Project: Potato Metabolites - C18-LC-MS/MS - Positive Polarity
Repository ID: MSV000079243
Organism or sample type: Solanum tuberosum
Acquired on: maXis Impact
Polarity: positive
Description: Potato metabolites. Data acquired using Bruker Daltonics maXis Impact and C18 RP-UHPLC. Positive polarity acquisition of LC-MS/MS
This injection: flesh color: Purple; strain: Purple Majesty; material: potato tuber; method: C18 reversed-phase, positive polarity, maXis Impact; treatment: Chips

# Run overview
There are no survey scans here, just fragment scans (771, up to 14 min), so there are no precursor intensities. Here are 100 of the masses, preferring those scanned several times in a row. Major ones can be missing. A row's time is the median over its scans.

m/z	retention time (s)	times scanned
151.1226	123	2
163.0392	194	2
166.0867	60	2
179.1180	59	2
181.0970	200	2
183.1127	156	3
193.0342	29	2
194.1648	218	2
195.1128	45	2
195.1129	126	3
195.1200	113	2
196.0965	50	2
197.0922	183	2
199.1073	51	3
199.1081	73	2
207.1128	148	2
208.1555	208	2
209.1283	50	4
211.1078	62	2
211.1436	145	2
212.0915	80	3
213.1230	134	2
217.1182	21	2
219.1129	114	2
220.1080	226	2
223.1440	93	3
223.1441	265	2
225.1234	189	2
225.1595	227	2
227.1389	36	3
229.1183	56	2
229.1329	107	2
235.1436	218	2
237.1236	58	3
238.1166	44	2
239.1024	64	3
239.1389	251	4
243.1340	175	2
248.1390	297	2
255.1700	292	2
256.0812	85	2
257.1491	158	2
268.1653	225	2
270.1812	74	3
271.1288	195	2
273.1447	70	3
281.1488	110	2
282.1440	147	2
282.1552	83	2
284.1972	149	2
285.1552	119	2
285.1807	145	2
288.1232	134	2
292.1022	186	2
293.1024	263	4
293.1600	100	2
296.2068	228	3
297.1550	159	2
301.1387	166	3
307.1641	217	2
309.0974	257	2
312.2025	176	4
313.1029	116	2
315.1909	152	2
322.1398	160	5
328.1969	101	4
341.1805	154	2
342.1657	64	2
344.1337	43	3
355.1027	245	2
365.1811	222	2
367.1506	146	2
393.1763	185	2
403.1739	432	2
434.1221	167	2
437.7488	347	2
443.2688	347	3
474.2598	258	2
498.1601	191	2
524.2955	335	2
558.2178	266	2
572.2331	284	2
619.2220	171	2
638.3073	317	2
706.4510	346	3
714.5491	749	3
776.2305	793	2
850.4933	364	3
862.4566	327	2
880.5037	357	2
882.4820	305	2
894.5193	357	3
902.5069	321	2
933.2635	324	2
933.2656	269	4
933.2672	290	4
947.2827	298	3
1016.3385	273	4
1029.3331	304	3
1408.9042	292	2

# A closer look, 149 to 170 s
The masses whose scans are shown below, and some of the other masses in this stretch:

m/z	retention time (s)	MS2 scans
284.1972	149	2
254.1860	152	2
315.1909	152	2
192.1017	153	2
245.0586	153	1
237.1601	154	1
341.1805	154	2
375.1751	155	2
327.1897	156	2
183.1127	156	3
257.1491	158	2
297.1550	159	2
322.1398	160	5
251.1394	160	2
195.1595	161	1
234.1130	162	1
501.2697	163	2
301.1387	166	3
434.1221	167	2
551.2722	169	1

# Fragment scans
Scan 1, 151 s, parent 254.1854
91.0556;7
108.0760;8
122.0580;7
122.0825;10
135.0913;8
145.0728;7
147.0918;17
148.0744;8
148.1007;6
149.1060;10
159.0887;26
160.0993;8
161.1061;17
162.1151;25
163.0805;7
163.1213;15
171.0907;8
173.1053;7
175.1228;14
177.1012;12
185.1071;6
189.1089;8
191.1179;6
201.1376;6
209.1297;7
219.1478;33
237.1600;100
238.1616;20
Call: Fragment formulas: 237.1600 C13H21N2O2+, 219.1478 C13H19N2O+, 175.1228 C11H15N2+, 161.1061 C10H13N2+. Formula C13H23N3O2 ([M+H]+), rings plus double bonds: 4. No structure assigned.

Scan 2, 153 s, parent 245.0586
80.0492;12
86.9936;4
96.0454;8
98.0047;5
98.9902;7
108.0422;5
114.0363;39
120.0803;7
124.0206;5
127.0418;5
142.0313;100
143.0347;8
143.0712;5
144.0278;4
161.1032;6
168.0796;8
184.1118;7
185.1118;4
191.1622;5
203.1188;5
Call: Assigned product ions: 142.0313 C6H8NOS+, 120.0803 C8H10N+, 114.0363 C5H8NS+, 98.9902 C4H3OS+, 96.0454 C5H6NO+, 80.0492 C5H6N+. Likely formula C9H12N2O4S ([M+H]+, ion C9H13N2O4S+). Confidence 0.82.

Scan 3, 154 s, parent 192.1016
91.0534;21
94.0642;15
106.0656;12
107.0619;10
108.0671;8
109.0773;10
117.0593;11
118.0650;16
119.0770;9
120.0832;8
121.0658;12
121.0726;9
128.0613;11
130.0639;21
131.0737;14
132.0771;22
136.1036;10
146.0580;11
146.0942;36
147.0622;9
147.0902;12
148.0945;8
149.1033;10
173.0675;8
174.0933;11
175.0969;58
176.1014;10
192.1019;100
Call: The ion is C11H14NO2+. This scan alone may not settle the call.

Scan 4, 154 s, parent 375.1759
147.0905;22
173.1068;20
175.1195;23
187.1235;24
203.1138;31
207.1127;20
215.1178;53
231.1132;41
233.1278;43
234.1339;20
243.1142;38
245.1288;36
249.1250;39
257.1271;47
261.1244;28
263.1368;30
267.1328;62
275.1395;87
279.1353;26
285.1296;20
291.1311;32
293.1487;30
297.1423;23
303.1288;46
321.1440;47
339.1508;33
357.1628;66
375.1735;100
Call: Assigned ions: 357.1628 C16H25N2O7+, 275.1395 C15H19N2O3+. Likely formula C16H26N2O8 ([M+H]+, ion C16H27N2O8+). Confidence 0.95.

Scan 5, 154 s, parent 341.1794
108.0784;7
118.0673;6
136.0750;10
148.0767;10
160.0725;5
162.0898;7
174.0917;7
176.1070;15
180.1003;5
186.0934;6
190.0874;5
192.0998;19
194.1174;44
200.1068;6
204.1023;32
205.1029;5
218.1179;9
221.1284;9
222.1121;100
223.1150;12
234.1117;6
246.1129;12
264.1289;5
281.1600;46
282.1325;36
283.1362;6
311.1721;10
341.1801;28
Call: Mass differences fit C2H4O2 to 281.1600. Tentative formulas, best first: C15H25N4O5+, score 0.12. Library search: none.

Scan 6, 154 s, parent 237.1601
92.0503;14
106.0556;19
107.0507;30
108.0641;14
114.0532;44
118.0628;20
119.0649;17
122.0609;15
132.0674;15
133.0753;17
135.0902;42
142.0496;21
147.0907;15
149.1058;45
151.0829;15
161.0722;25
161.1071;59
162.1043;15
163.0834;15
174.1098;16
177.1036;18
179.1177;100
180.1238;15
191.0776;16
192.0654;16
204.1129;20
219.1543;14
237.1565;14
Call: Comes out with scan 1, and the two masses fit one molecule, C13H23N3O2, as [M+H]+ there and [M+H-NH3]+ here. Going by this scan only: By mass alone: 161.1071 C10H13N2+, 122.0609 C7H8NO+, 92.0503 C6H6N+. No formula scored well. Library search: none.

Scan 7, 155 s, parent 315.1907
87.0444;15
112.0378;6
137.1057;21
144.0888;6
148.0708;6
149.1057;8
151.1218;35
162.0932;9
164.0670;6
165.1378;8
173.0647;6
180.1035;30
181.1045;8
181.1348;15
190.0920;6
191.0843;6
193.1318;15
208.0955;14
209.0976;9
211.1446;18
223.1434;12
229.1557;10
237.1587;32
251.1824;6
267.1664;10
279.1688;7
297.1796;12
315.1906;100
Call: Mass differences fit H2O to 297.1796, 2 H2O to 279.1688. By mass alone: 87.0444 C4H7O2+. No formula scored well. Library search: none.

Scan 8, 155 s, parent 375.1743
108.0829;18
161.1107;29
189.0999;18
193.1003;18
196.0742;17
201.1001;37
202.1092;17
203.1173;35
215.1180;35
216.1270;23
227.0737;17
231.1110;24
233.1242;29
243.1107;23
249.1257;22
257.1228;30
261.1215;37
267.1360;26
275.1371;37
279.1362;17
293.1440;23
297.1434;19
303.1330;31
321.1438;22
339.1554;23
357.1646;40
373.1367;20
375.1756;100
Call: Assigned product ions: 357.1646 C16H25N2O7+, 275.1371 C15H19N2O3+, 261.1215 C14H17N2O3+. Likely formula C16H26N2O8 ([M+H]+, ion C16H27N2O8+). Confidence 0.92.

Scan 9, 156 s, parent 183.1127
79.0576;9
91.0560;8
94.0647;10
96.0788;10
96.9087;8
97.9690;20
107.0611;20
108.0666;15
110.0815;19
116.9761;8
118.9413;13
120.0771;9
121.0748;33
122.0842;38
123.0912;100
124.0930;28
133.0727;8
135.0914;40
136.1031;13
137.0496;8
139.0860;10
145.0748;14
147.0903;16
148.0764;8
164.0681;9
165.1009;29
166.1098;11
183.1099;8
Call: Fragment formulas: 165.1009 C9H13N2O+, 147.0903 C9H11N2+, 135.0914 C8H11N2+, 123.0912 C7H11N2+, 121.0748 C7H9N2+, 107.0611 C6H7N2+. Likely formula C9H14N2O2 ([M+H]+, ion C9H15N2O2+). Confidence 0.94.

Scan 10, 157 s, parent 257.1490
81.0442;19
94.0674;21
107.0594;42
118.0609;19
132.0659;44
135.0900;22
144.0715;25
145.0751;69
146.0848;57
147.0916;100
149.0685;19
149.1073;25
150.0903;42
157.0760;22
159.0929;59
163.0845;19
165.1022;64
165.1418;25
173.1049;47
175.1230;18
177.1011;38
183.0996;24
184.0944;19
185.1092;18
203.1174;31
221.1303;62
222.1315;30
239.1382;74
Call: Peaks explained: 239.1382 C12H19N2O3+, 147.0916 C9H11N2+. Likely formula C12H20N2O4 ([M+H]+, ion C12H21N2O4+). Confidence 0.94. Likely class: Diazines.
Ranked candidates for C12H20N2O4 [M+H]+: 4-[5-(3,4-dihydroxybutyl)pyrazin-2-yl]butane-1,2-diol, OCC(O)CCc1cnc(CCC(O)CO)cn1, p=0.15; something else, p=0.85

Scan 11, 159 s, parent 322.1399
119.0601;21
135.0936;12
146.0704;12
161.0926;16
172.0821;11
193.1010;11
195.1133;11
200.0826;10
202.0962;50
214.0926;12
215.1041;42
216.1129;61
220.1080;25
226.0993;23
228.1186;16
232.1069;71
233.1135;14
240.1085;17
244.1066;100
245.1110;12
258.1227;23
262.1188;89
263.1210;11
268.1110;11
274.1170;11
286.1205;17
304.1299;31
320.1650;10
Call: Assigned ions: 262.1188 C13H16N3O3+, 244.1066 C13H14N3O2+, 232.1069 C12H14N3O2+, 216.1129 C12H14N3O+. Likely formula C15H19N3O5 ([M+H]+, ion C15H20N3O5+). Confidence 0.95.

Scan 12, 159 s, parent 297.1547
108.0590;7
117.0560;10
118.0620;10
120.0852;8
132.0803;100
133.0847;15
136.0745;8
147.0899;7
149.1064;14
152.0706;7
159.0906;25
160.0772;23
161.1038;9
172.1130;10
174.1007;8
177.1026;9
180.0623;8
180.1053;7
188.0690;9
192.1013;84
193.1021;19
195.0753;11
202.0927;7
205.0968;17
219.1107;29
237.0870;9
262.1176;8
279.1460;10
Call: Fragments: 192.1013 C11H14NO2+, 159.0906 C10H11N2+, 132.0803 C9H10N+. Tentative composition C13H21N4O4+. Confidence 0.58.
Ranked candidates for C13H20N4O4 [M+H]+: COC(=O)C(CCCNC(=N)N)n1c(C=O)ccc1CO (in silico), p=0.15; something else, p=0.85

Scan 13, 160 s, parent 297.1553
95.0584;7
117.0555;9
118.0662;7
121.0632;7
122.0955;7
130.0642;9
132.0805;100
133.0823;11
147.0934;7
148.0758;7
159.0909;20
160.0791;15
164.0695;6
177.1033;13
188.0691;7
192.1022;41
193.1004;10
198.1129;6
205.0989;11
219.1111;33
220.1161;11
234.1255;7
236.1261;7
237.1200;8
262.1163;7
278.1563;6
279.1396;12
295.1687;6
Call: Fragments: 219.1111 C12H15N2O2+, 192.1022 C11H14NO2+, 132.0805 C9H10N+. Tentative composition C13H21N4O4+. Confidence 0.58.
Ranked candidates for C13H20N4O4 [M+H]+: COC(=O)C(CCCNC(=N)N)n1c(C=O)ccc1CO (in silico), p=0.15; something else, p=0.85

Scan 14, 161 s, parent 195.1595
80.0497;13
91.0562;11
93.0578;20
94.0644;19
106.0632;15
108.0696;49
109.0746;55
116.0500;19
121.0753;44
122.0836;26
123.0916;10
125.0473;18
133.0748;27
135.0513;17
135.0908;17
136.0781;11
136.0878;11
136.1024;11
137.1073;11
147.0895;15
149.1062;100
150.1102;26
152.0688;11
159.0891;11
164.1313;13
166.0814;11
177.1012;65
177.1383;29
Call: By mass alone: 137.1073 C8H13N2+, 123.0916 C7H11N2+, 80.0497 C5H6N+. No formula scored well. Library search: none.

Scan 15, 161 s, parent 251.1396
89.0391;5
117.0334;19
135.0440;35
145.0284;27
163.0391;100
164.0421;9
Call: Assigned ions: 163.0391 C9H7O3+, 135.0440 C8H7O2+, 117.0334 C8H5O+. The ion is C13H19N2O3+. Confidence 1.00. Likely class: Cinnamic acids and derivatives.

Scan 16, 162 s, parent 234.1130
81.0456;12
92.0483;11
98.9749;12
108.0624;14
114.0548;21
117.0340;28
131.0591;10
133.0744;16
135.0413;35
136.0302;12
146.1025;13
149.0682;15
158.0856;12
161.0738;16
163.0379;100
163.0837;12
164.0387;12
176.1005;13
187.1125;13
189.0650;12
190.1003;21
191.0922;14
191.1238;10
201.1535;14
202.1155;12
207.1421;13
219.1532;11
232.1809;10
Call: Assigned product ions: 163.0379 C9H7O3+, 117.0340 C8H5O+, 114.0548 C5H8NO2+. Likely formula C13H15NO3 ([M+H]+, ion C13H16NO3+).

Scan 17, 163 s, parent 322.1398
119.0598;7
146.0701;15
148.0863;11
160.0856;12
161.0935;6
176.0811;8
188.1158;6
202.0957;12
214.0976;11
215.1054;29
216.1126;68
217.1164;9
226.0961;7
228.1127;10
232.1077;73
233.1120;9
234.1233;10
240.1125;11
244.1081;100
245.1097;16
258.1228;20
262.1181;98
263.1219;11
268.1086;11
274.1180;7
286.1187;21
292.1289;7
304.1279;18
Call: Likely formula C15H19N3O5 ([M+H]+, ion C15H20N3O5+). Confidence 0.98.

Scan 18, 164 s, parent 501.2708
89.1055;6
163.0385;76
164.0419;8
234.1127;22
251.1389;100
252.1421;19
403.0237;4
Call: Fragment formulas: 251.1389 C13H19N2O3+, 234.1127 C13H16NO3+, 163.0385 C9H7O3+. The ion is C26H37N4O6+. Confidence 1.00. Likely class: Cinnamic acids and derivatives.

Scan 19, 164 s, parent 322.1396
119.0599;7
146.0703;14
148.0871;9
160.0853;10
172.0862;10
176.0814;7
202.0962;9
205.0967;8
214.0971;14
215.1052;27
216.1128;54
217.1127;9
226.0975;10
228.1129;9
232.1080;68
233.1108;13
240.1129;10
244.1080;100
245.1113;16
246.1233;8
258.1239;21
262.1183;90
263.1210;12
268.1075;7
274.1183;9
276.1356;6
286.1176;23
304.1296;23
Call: Assigned product ions: 262.1183 C13H16N3O3+, 244.1080 C13H14N3O2+, 232.1080 C12H14N3O2+, 216.1128 C12H14N3O+. Likely formula C15H19N3O5 ([M+H]+, ion C15H20N3O5+). Confidence 0.98.

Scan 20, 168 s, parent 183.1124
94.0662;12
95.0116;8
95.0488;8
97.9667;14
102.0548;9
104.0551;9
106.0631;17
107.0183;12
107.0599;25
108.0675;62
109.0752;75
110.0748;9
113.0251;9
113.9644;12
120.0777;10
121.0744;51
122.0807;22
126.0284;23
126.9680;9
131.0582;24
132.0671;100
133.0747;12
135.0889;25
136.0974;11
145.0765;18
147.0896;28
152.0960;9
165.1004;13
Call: Likely formula C9H14N2O2 ([M+H]+, ion C9H15N2O2+). This scan alone may not settle the call. Confidence 0.86.

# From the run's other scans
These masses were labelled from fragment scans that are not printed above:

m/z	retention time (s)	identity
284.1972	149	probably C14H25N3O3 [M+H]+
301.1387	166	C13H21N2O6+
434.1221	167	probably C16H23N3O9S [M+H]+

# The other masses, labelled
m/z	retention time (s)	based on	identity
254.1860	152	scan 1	probably C13H23N3O2 [M+H]+
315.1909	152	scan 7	unknown
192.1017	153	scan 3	probably C11H14NO2+
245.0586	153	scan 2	probably C9H12N2O4S [M+H]+
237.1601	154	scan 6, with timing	probably [M+H-NH3]+ of the molecule that gives 254.1860 (C13H23N3O2)
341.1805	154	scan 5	unknown
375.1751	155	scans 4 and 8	probably C16H26N2O8 [M+H]+
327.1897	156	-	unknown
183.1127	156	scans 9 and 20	probably C9H14N2O2 [M+H]+
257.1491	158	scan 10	probably C12H20N2O4 [M+H]+
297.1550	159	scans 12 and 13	tentatively C13H21N4O4+
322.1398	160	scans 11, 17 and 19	probably C15H19N3O5 [M+H]+
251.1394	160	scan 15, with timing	probably [M+NH4]+ of the molecule that gives 234.1130 (C13H15NO3)
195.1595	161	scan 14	unknown
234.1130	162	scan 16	probably C13H15NO3 [M+H]+
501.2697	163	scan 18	C26H37N4O6+
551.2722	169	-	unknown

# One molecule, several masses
- At 152 s, 2 masses probably come from one molecule, C13H23N3O2: 254.1860 [M+H]+ and 237.1601 [M+H-NH3]+.
- At 162 s, 2 masses probably come from one molecule, C13H15NO3: 234.1130 [M+H]+ and 251.1394 [M+NH4]+.